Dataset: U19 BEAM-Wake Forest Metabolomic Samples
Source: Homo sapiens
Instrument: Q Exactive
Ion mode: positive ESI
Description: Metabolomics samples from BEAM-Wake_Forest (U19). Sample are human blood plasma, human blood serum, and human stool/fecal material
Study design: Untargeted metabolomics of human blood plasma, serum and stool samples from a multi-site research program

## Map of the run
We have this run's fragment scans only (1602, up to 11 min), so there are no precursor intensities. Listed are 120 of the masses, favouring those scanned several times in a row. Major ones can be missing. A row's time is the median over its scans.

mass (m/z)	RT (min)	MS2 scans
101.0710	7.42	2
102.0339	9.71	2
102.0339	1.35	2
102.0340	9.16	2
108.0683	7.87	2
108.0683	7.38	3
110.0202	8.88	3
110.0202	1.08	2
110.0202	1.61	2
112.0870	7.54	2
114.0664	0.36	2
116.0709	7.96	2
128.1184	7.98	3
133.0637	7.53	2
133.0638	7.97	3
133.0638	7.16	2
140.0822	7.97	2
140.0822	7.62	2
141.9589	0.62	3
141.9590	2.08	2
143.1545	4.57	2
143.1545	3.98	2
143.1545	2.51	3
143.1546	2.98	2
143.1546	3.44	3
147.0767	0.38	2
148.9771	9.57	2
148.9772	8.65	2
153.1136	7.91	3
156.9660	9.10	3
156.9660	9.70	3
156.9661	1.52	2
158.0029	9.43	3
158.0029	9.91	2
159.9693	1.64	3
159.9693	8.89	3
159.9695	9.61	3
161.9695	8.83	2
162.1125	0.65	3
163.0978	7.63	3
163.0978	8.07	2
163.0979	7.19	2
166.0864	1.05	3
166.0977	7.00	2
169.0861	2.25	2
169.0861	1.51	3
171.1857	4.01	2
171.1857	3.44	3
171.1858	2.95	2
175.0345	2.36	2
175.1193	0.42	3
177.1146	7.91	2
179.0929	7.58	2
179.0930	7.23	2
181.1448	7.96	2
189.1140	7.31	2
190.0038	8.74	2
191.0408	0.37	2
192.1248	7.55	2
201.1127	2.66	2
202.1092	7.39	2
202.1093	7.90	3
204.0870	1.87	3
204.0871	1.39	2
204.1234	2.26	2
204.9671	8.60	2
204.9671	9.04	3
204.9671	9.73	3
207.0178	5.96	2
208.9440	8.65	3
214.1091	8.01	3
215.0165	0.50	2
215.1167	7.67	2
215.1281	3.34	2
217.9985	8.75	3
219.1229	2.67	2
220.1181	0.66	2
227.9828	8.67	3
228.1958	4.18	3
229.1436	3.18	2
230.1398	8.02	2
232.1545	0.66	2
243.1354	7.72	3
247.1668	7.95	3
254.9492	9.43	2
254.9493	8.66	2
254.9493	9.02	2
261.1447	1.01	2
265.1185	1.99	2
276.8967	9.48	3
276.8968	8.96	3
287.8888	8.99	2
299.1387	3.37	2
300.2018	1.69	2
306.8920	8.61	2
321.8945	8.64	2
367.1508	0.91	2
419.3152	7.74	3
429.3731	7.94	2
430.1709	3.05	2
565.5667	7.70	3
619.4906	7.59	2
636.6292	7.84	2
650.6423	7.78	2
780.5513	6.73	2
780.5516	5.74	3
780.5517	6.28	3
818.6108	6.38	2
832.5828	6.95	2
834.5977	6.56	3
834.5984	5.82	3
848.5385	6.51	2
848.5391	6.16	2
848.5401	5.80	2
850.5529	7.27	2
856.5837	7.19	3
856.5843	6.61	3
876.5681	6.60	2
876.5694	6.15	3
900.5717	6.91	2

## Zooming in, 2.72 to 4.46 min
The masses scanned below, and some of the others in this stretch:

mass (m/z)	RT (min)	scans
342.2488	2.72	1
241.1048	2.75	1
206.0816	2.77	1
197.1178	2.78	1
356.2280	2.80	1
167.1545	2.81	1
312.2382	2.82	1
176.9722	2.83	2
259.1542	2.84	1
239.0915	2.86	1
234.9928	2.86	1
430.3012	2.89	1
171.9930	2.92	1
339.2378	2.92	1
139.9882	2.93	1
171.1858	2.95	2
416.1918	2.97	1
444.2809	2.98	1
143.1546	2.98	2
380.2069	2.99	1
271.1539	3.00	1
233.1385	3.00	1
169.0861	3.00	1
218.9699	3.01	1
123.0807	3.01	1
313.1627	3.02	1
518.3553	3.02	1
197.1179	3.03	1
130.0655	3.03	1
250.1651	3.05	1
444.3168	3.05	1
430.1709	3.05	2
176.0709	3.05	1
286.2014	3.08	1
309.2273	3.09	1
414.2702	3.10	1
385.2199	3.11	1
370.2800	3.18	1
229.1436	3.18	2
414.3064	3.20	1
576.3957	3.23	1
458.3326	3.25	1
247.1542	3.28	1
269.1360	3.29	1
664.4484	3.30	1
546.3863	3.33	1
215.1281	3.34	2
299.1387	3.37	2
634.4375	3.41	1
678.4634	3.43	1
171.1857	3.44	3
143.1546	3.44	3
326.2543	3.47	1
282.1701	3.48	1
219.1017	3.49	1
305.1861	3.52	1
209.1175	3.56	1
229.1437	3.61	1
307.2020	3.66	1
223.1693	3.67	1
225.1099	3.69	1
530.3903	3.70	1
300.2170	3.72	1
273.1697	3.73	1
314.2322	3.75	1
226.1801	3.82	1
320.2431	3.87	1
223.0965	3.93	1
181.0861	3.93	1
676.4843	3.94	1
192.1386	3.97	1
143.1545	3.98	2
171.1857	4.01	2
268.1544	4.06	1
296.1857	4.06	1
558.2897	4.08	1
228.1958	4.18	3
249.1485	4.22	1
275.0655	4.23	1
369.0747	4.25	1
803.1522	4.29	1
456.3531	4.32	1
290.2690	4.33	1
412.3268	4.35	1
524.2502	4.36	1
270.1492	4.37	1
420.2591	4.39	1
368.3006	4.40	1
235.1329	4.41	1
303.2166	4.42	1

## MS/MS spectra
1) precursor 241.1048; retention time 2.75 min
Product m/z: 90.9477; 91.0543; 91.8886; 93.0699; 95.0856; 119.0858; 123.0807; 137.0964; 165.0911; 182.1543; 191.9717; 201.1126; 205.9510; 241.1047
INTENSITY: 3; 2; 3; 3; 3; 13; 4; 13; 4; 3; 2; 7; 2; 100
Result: [M+Na]+ of C10H18O5; a weak lead is 4-hydroxydecanedioic acid, O=C(O)CCCCCC(O)CCC(=O)O or something close to it. Class: Hydroxy acids and derivatives. Another ion of the same compound would help confirm this.
Peak assignments: m/z 91.0543 C7H7+ | m/z 93.0699 C7H9+ | m/z 95.0856 C7H11+ | m/z 119.0858 C9H11+ | m/z 123.0807 C8H11O+ | m/z 137.0964 C9H13O+ | m/z 165.0911 C10H13O2+ | m/z 201.1126 C10H17O4+ (loss of HNaO) | m/z 241.1047 C10H18NaO5+ (precursor)

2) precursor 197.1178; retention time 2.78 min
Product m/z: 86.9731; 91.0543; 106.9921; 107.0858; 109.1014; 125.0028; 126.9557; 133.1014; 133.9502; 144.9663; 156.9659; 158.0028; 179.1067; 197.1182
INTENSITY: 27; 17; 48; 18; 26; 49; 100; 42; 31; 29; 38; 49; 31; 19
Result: Tentative composition C11H17O3+. Much of the strong signal is not assigned to this ion.

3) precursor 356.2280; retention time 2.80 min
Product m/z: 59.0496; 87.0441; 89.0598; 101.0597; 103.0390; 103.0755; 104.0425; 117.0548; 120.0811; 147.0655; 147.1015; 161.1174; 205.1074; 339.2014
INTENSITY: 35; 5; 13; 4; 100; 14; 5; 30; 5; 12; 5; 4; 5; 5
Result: [M+NH4]+ of C15H30O8; a weak lead is CCOC(=O)COCCOCCOCCOCCOCCOC or something close to it. Class: Carboxylic acids and derivatives.
Ranked candidates for C15H30O8 [M+NH4]+: CCOCCOCCOCCOCCOCCOCC(=O)OC (0.06) | CCOC(=O)COCCOCCOCCOCCOCCOC (0.06) | none of these (0.88)
Peak assignments: m/z 59.0496 C3H7O+ | m/z 87.0441 C4H7O2+ | m/z 89.0598 C4H9O2+ | m/z 103.0390 C4H7O3+ | m/z 103.0755 C5H11O2+ | m/z 117.0548 C5H9O3+ | m/z 147.0655 C6H11O4+ | m/z 147.1015 C7H15O3+ | m/z 161.1174 C8H17O3+ | m/z 339.2014 C15H31O8+ (loss of NH3)

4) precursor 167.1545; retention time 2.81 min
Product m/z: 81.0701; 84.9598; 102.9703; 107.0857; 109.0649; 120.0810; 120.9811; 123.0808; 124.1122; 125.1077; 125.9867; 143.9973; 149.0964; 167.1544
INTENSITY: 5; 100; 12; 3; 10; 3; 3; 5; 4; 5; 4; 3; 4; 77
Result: Tentative composition C10H19N2+. This spectrum alone may not be enough to confirm it. Much of the strong signal is not assigned to this ion.

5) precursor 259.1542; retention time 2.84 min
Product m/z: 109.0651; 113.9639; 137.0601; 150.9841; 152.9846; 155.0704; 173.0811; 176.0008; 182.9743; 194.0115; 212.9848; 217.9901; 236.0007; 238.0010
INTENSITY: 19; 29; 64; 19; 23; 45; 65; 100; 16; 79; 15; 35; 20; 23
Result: Fragments with one fitting formula: 173.0811 C8H13O4+, 155.0704 C8H11O3+, 109.0651 C7H9O+. Formula: undetermined. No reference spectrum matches.

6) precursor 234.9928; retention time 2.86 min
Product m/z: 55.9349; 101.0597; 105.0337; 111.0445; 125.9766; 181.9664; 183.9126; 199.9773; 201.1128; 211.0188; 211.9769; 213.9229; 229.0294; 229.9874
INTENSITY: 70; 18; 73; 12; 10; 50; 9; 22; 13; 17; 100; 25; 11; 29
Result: Likely inorganic or metal-containing ion.

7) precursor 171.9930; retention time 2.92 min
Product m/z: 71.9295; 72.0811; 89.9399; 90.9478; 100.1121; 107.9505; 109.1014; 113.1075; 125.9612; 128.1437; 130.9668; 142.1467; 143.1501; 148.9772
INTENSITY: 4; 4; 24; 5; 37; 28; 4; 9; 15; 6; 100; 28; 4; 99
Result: Likely inorganic or metal-containing ion.

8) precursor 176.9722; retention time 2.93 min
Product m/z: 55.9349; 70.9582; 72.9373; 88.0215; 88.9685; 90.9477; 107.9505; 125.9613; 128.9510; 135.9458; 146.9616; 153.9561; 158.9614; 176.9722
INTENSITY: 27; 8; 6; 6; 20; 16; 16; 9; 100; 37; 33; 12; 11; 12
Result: Likely inorganic or metal-containing ion.

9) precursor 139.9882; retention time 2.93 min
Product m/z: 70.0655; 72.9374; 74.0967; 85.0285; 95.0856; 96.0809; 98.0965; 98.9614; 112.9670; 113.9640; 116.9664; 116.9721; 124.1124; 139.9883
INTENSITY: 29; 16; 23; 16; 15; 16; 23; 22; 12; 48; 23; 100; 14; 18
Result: Likely inorganic or metal-containing ion.

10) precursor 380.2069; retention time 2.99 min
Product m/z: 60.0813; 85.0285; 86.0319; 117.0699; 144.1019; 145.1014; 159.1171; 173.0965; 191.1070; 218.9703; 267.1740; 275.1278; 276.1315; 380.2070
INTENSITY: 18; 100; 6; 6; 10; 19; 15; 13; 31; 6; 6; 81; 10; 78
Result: C20H30NO6+; most likely C20H29NO6 as [M+H]+. No structure assigned. Class: Fatty Acyls.
Ranked candidates for C20H29NO6 [M+H]+: CC(Cc1ccc(C(C)C(=O)O)cc1)C(=O)OC(CC(=O)[O-])C[N+](C)(C)C (in silico) (0.12) | CC(Cc1ccc(C(C)C(=O)OC(CC(=O)[O-])C[N+](C)(C)C)cc1)C(=O)O (in silico) (0.06) | none of these (0.82)
Peak assignments: m/z 60.0813 C3H10N+ | m/z 85.0285 C4H5O2+ | m/z 117.0699 C9H9+ | m/z 144.1019 C7H14NO2+ | m/z 145.1014 C11H13+ | m/z 159.1171 C12H15+ | m/z 173.0965 C12H13O+ | m/z 191.1070 C12H15O2+ | m/z 267.1740 C19H23O+ | m/z 275.1278 C16H19O4+ | m/z 380.2070 C20H30NO6+ (precursor)

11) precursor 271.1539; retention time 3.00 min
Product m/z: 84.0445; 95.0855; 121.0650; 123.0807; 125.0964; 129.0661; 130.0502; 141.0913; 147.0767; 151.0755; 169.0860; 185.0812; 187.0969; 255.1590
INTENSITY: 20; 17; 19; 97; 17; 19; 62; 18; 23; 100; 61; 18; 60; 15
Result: C14H23O5+; most likely C14H22O5 as [M+H]+. No structure assigned. A better scan would help confirm this.
Peak assignments: m/z 95.0855 C7H11+ | m/z 121.0650 C8H9O+ | m/z 123.0807 C8H11O+ | m/z 125.0964 C8H13O+ | m/z 141.0913 C8H13O2+ | m/z 151.0755 C9H11O2+ | m/z 169.0860 C9H13O3+ | m/z 185.0812 C9H13O4+ (loss of C5H10O) | m/z 187.0969 C9H15O4+ (loss of C5H8O)

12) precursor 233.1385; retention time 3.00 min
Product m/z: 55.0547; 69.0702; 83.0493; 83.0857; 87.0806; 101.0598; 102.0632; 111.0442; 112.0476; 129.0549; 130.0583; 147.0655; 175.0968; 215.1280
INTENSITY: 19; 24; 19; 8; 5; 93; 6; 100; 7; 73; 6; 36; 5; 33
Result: Tentatively neopentyl glycol adipate, CC(C)(CO)COC(=O)CCCCC(=O)O (C11H20O5, [M+H]+). Class: Hydroxy acids and derivatives.
Ranked candidates for C11H20O5 [M+H]+: neopentyl glycol adipate, CC(C)(CO)COC(=O)CCCCC(=O)O (0.51) | 6-(3-hydroxypentoxy)-6-oxohexanoic acid, CCC(O)CCOC(=O)CCCCC(=O)O (0.04) | none of these (0.45)
Peak assignments: m/z 55.0547 C4H7+ | m/z 69.0702 C5H9+ | m/z 83.0493 C5H7O+ | m/z 83.0857 C6H11+ | m/z 87.0806 C5H11O+ | m/z 101.0598 C5H9O2+ | m/z 111.0442 C6H7O2+ | m/z 129.0549 C6H9O3+ | m/z 147.0655 C6H11O4+ (loss of C5H10O) | m/z 175.0968 C8H15O4+ (loss of C3H6O) | m/z 215.1280 C11H19O4+ (loss of H2O)

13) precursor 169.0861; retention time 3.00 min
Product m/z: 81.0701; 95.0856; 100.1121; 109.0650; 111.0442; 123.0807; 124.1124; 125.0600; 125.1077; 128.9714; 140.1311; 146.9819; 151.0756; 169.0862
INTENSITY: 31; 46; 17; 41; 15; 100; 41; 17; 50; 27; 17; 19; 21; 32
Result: C9H13O3+; most likely C9H12O3 as [M+H]+. No structure assigned.
Peak assignments: m/z 81.0701 C6H9+ (loss of C3H4O3) | m/z 95.0856 C7H11+ (loss of C2H2O3) | m/z 109.0650 C7H9O+ (loss of C2H4O2) | m/z 111.0442 C6H7O2+ (loss of C3H6O) | m/z 123.0807 C8H11O+ (loss of CH2O2) | m/z 125.0600 C7H9O2+ (loss of C2H4O) | m/z 151.0756 C9H11O2+ (loss of H2O) | m/z 169.0862 C9H13O3+ (precursor)

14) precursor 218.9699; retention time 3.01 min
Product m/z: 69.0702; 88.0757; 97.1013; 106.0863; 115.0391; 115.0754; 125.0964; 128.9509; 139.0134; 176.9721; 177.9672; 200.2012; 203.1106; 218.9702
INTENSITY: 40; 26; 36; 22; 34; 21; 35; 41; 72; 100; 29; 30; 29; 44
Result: Mass differences fit SO3 to 139.0134. Formula: undetermined. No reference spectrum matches.

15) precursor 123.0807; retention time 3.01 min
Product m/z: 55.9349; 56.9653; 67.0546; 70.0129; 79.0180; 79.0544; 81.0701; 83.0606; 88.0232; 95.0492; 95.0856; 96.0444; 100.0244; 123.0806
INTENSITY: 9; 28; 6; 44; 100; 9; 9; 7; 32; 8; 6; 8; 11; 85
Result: C8H11O+; most likely C8H10O as [M+H]+. No structure assigned.

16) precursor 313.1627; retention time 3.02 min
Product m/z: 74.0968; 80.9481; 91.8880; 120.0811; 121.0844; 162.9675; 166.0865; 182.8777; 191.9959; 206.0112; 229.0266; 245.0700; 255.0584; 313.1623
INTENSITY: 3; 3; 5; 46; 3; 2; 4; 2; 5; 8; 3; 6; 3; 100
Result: Fragments with one fitting formula: 166.0865 C9H12NO2+, 120.0811 C8H10N+, 74.0968 C4H12N+. Formula: undetermined. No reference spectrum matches.

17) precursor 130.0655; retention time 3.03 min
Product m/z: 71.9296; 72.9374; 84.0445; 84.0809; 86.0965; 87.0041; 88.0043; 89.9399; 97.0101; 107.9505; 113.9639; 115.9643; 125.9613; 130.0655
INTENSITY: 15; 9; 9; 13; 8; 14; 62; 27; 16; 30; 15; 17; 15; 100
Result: Ion formula C9H8N+; adduct and structure open. Possibly formed in the source. Much of the strong signal is not assigned to this ion.

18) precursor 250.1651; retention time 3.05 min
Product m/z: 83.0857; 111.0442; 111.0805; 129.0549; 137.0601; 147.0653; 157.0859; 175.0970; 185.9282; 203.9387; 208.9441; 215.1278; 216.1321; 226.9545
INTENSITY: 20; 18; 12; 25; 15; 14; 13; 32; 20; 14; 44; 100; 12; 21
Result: Comes out with scan 12, and together they fit one molecule, C11H20O5, as [M+H]+ there and [M+NH4]+ here. The ion is then C11H24NO5+.
Peak assignments: m/z 83.0857 C6H11+ | m/z 111.0442 C6H7O2+ | m/z 111.0805 C7H11O+ | m/z 129.0549 C6H9O3+ | m/z 137.0601 C8H9O2+ | m/z 147.0653 C6H11O4+ | m/z 157.0859 C8H13O3+ | m/z 175.0970 C8H15O4+ (loss of C3H9NO) | m/z 215.1278 C11H19O4+ (loss of H2O + NH3)

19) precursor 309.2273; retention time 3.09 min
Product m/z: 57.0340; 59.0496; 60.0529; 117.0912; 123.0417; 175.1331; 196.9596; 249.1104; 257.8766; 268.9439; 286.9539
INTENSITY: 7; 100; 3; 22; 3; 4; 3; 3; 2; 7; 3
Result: PPG (5), C15H32O6, [M+H]+, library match (level 2). SMILES CC(O)COC(C)COC(C)COC(C)COC(C)CO. Belongs to Organic oxygen compounds > Organooxygen compounds.
Peak assignments: m/z 57.0340 C3H5O+ | m/z 59.0496 C3H7O+ | m/z 117.0912 C6H13O2+ | m/z 175.1331 C9H19O3+

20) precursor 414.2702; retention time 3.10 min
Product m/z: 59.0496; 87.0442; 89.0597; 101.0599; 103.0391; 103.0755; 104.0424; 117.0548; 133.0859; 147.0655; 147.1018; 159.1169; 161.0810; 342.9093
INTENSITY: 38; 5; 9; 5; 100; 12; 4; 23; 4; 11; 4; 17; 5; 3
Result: C18H40NO9+; most likely C18H36O9 as [M+NH4]+. No structure assigned. Class: Carboxylic acids and derivatives.
Ranked candidates for C18H36O9 [M+NH4]+: COC(=O)COCCOCCOCCOCCOCCOCCOC(C)C (0.24) | COCCOCCOCCOCCOCCOCCOCC(=O)OC(C)C (in silico) (0.03) | none of these (0.73)
Peak assignments: m/z 59.0496 C3H7O+ | m/z 87.0442 C4H7O2+ | m/z 89.0597 C4H9O2+ | m/z 101.0599 C5H9O2+ | m/z 103.0391 C4H7O3+ | m/z 103.0755 C5H11O2+ | m/z 117.0548 C5H9O3+ | m/z 133.0859 C6H13O3+ | m/z 147.0655 C6H11O4+ | m/z 159.1169 C12H15+ | m/z 161.0810 C7H13O4+

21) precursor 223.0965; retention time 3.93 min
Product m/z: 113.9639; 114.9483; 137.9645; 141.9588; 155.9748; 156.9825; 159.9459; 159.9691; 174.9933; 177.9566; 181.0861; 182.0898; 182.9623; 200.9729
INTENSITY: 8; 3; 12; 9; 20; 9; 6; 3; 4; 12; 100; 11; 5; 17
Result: Ion formula C12H15O4+; adduct and structure open. Possibly formed in the source.
Peak assignments: m/z 181.0861 C10H13O3+ (loss of C2H2O)

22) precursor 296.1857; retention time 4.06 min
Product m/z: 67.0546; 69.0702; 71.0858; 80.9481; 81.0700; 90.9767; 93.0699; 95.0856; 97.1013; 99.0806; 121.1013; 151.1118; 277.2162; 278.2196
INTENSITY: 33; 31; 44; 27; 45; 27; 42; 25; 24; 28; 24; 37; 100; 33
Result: Ion formula C16H26NO4+; adduct and structure open. Another ion of the same compound would help confirm this.
Peak assignments: m/z 67.0546 C5H7+ | m/z 69.0702 C5H9+ | m/z 71.0858 C5H11+ | m/z 81.0700 C6H9+ | m/z 93.0699 C7H9+ | m/z 95.0856 C7H11+ | m/z 97.1013 C7H13+ | m/z 99.0806 C6H11O+ | m/z 121.1013 C9H13+ | m/z 151.1118 C10H15O+

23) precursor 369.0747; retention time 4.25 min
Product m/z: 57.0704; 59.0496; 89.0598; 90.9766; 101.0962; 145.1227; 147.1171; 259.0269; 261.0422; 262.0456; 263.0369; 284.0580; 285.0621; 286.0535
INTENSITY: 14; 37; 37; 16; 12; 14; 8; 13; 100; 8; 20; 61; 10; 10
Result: Fragments with one fitting formula: 147.1171 C11H15+, 145.1227 C8H17O2+, 101.0962 C6H13O+, 89.0598 C4H9O2+, 59.0496 C3H7O+, 57.0704 C4H9+. Formula: undetermined. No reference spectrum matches.

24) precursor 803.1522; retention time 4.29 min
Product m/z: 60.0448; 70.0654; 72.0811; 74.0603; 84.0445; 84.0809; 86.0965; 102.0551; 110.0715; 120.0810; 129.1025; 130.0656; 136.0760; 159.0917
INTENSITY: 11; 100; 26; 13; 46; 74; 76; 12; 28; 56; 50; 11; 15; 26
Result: Fragments with one fitting formula: 159.0917 C10H11N2+, 136.0760 C8H10NO+, 130.0656 C9H8N+, 129.1025 C6H13N2O+, 120.0810 C8H10N+, 110.0715 C5H8N3+, 102.0551 C4H8NO2+, 86.0965 C5H12N+, 84.0809 C5H10N+, 84.0445 C4H6NO+, 74.0603 C3H8NO+, 72.0811 C4H10N+, 70.0654 C4H8N+, 60.0448 C2H6NO+. Formula: undetermined. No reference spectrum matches.

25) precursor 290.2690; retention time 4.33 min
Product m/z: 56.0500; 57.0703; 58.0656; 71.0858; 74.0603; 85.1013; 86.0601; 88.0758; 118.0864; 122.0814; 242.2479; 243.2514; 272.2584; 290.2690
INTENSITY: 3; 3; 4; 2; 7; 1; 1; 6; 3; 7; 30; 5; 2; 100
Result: Ion formula C16H36NO3+; adduct and structure open. Class: Organonitrogen compounds.
Peak assignments: m/z 56.0500 C3H6N+ | m/z 57.0703 C4H9+ | m/z 58.0656 C3H8N+ | m/z 71.0858 C5H11+ | m/z 74.0603 C3H8NO+ | m/z 86.0601 C4H8NO+ | m/z 88.0758 C4H10NO+ | m/z 118.0864 C5H12NO2+ | m/z 122.0814 C4H12NO3+ | m/z 242.2479 C15H32NO+ (loss of CH4O2) | m/z 272.2584 C16H34NO2+ (loss of H2O) | m/z 290.2690 C16H36NO3+ (precursor)

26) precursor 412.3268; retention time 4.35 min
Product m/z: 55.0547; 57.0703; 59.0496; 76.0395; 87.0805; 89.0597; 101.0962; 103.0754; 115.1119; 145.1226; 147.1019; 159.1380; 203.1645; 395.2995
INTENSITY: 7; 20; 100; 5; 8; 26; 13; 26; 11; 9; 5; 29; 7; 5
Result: C20H46NO7+; most likely C20H42O7 as [M+NH4]+. No structure assigned. Class: Organooxygen compounds.
Peak assignments: m/z 55.0547 C4H7+ | m/z 57.0703 C4H9+ | m/z 59.0496 C3H7O+ | m/z 87.0805 C5H11O+ | m/z 89.0597 C4H9O2+ | m/z 101.0962 C6H13O+ | m/z 103.0754 C5H11O2+ | m/z 115.1119 C7H15O+ | m/z 145.1226 C8H17O2+ | m/z 147.1019 C7H15O3+ | m/z 159.1380 C9H19O2+ | m/z 203.1645 C11H23O3+

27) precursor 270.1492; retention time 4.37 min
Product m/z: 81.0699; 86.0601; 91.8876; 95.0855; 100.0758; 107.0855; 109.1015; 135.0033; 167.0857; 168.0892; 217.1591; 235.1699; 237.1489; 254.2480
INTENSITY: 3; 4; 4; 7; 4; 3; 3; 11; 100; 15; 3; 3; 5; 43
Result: Ion formula C17H20NO2+; adduct and structure open.
Ranked candidates for C17H16O2 [M+NH4]+: benzhydryl 2-methylprop-2-enoate, C=C(C)C(=O)OC(c1ccccc1)c1ccccc1 (0.17) | benzhydryl cyclopropanecarboxylate, O=C(OC(c1ccccc1)c1ccccc1)C1CC1 (0.05) | (4-phenylphenyl)methyl 2-methylprop-2-enoate, C=C(C)C(=O)OCc1ccc(-c2ccccc2)cc1 (0.05) | benzhydryl (Z)-but-2-enoate, CC=CC(=O)OC(c1ccccc1)c1ccccc1 (0.05) | (4-phenylphenyl)methyl but-2-enoate, CC=CC(=O)OCc1ccc(-c2ccccc2)cc1 (0.04) | none of these (0.64)
Peak assignments: m/z 95.0855 C7H11+ | m/z 167.0857 C13H11+

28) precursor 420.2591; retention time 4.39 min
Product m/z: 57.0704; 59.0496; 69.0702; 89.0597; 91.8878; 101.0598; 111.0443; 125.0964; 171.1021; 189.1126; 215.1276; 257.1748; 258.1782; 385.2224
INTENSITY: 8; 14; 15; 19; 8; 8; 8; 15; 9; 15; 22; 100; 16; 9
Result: C20H38NO8+; most likely C20H34O8 as [M+NH4]+. No structure assigned.
Ranked candidates for C20H34O8 [M+NH4]+: CC(C)(COC(=O)CCCCCCCC(=O)O)COC(=O)CCCCC(=O)O (in silico) (0.21) | none of these (0.79)
Peak assignments: m/z 57.0704 C4H9+ | m/z 59.0496 C3H7O+ | m/z 69.0702 C5H9+ | m/z 89.0597 C4H9O2+ | m/z 101.0598 C5H9O2+ | m/z 111.0443 C6H7O2+ | m/z 125.0964 C8H13O+ | m/z 171.1021 C9H15O3+ | m/z 189.1126 C9H17O4+ | m/z 215.1276 C11H19O4+ | m/z 257.1748 C14H25O4+ | m/z 385.2224 C20H33O7+ (loss of H2O + NH3)

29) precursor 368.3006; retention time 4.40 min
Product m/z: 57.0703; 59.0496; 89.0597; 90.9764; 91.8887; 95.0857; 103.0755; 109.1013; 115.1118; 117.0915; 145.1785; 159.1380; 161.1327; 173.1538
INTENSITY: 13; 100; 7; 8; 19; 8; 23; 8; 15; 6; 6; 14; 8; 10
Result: C18H42NO6+; most likely C18H38O6 as [M+NH4]+. No structure assigned. Class: Organooxygen compounds.
Peak assignments: m/z 57.0703 C4H9+ | m/z 59.0496 C3H7O+ | m/z 89.0597 C4H9O2+ | m/z 95.0857 C7H11+ | m/z 103.0755 C5H11O2+ | m/z 109.1013 C8H13+ | m/z 115.1118 C7H15O+ | m/z 117.0915 C6H13O2+ | m/z 159.1380 C9H19O2+ | m/z 161.1327 C12H17+ | m/z 173.1538 C10H21O2+

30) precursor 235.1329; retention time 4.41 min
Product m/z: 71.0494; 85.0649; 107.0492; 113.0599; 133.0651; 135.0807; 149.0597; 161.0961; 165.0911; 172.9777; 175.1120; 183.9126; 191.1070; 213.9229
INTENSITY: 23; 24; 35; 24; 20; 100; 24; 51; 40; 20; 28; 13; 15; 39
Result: Ion formula C14H19O3+; adduct and structure open.
Peak assignments: m/z 71.0494 C4H7O+ | m/z 85.0649 C5H9O+ | m/z 107.0492 C7H7O+ | m/z 113.0599 C6H9O2+ | m/z 133.0651 C9H9O+ | m/z 135.0807 C9H11O+ | m/z 149.0597 C9H9O2+ (loss of C5H10O) | m/z 161.0961 C11H13O+ (loss of C3H6O2) | m/z 165.0911 C10H13O2+ (loss of C4H6O) | m/z 175.1120 C12H15O+ (loss of C2H4O2) | m/z 191.1070 C12H15O2+ (loss of C2H4O)

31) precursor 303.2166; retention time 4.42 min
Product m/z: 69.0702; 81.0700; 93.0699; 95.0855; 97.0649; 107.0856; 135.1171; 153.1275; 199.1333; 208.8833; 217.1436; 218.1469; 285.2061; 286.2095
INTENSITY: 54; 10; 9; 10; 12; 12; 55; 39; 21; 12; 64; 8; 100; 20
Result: C16H31O5+; most likely C16H30O5 as [M+H]+. No structure assigned.
Ranked candidates for C16H30O5 [M+H]+: CC(C)(CO)COC(=O)CCCCCCCCCC(=O)O (in silico) (0.18) | none of these (0.82)
Peak assignments: m/z 69.0702 C5H9+ | m/z 81.0700 C6H9+ | m/z 93.0699 C7H9+ | m/z 95.0855 C7H11+ | m/z 97.0649 C6H9O+ | m/z 107.0856 C8H11+ | m/z 135.1171 C10H15+ | m/z 153.1275 C10H17O+ | m/z 199.1333 C11H19O3+ | m/z 217.1436 C11H21O4+ (loss of C5H10O) | m/z 285.2061 C16H29O4+ (loss of H2O)

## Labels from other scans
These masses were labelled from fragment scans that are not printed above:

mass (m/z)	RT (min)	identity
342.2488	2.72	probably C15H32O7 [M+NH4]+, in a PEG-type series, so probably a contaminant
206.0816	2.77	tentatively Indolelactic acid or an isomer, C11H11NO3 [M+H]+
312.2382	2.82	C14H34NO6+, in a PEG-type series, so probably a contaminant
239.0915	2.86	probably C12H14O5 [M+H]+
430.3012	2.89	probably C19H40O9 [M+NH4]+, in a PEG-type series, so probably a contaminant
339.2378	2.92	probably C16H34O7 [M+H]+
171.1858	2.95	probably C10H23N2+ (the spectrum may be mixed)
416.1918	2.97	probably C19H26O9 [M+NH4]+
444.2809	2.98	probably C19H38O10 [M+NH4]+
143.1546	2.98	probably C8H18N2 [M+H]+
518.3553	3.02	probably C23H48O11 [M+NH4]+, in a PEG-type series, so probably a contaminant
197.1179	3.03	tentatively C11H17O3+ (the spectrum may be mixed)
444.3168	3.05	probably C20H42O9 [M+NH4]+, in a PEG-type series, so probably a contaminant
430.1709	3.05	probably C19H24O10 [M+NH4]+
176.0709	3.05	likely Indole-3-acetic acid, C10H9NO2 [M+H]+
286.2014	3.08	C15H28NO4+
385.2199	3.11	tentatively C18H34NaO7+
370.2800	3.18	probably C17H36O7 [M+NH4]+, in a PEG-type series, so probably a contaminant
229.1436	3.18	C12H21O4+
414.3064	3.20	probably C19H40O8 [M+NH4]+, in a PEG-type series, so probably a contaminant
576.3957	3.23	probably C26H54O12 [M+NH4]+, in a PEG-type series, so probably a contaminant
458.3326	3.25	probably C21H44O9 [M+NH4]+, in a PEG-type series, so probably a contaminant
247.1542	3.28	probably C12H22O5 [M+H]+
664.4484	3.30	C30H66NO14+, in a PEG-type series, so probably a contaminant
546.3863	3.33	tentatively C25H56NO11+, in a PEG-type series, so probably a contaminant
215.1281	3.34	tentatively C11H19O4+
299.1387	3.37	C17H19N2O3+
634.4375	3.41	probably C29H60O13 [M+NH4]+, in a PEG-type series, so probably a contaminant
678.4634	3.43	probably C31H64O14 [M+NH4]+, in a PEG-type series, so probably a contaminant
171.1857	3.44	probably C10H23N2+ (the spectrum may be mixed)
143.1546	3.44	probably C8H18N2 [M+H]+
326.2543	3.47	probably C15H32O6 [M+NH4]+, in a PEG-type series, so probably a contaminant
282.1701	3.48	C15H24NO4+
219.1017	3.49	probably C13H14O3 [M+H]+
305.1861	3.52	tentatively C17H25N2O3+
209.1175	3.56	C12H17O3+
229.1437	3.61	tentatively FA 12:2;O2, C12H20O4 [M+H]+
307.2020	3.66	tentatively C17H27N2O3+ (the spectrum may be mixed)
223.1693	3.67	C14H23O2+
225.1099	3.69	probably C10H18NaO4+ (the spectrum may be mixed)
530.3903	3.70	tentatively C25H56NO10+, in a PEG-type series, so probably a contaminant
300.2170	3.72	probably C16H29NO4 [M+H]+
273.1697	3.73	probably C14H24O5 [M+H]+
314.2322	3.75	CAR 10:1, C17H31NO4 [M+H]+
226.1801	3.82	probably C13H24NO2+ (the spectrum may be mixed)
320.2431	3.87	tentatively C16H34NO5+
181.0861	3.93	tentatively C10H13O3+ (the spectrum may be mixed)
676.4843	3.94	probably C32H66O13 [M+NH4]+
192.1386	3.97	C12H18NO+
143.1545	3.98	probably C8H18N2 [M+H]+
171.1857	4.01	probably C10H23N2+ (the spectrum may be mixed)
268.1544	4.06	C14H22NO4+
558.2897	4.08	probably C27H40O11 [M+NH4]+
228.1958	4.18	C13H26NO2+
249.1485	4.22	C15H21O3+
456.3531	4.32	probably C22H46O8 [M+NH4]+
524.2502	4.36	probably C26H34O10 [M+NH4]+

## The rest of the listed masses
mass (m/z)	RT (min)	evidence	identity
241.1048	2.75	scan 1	tentatively 4-hydroxydecanedioic acid or an isomer, C10H18O5 [M+Na]+
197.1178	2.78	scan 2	tentatively C11H17O3+ (the spectrum may be mixed)
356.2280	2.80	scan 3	tentatively CCOC(=O)COCCOCCOCCOCCOCCOC or an isomer, C15H30O8 [M+NH4]+, usually a lab contaminant
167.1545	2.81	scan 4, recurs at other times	tentatively C10H19N2+ (the spectrum may be mixed) (perhaps background, or a peak's tail)
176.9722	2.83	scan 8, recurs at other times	probably an inorganic or metal-containing ion (perhaps background, or a peak's tail)
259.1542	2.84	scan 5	unassigned
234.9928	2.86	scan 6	probably an inorganic or metal-containing ion
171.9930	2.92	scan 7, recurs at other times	probably an inorganic or metal-containing ion (perhaps background, or a peak's tail)
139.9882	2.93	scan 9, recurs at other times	probably an inorganic or metal-containing ion (perhaps background, or a peak's tail)
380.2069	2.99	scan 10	probably C20H29NO6 [M+H]+
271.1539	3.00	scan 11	probably C14H22O5 [M+H]+
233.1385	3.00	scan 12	tentatively neopentyl glycol adipate, C11H20O5 [M+H]+, usually a lab contaminant
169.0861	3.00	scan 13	probably C9H12O3 [M+H]+
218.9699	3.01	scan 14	unassigned
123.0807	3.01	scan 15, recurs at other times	probably C8H10O [M+H]+ (perhaps background, or a peak's tail)
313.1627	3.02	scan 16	unassigned
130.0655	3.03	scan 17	probably C9H8N+ (the spectrum may be mixed)
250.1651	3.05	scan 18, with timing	probably [M+NH4]+ of the molecule that gives 233.1385 (tentatively neopentyl glycol adipate), usually a lab contaminant
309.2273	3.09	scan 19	putatively PPG (5), C15H32O6 [M+H]+, usually a lab contaminant
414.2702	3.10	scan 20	probably C18H36O9 [M+NH4]+
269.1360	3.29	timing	probably [M+Na]+ of the molecule that gives 247.1542 (C12H22O5)
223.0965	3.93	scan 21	C12H15O4+
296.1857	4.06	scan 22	probably C16H26NO4+
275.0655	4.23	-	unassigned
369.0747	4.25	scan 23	unassigned
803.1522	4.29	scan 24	unassigned
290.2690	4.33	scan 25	C16H36NO3+
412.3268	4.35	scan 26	probably C20H42O7 [M+NH4]+
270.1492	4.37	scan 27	C17H20NO2+
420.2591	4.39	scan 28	probably C20H34O8 [M+NH4]+
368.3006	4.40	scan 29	probably C18H38O6 [M+NH4]+
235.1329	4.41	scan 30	C14H19O3+
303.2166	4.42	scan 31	probably C16H30O5 [M+H]+

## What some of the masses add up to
- At 3.00 min, 2 masses probably come from one molecule, tentatively neopentyl glycol adipate (C11H20O5), usually a lab contaminant: 233.1385 [M+H]+ and 250.1651 [M+NH4]+.
- At 3.28 min, 2 masses probably come from one molecule, C12H22O5: 247.1542 [M+H]+ and 269.1360 [M+Na]+.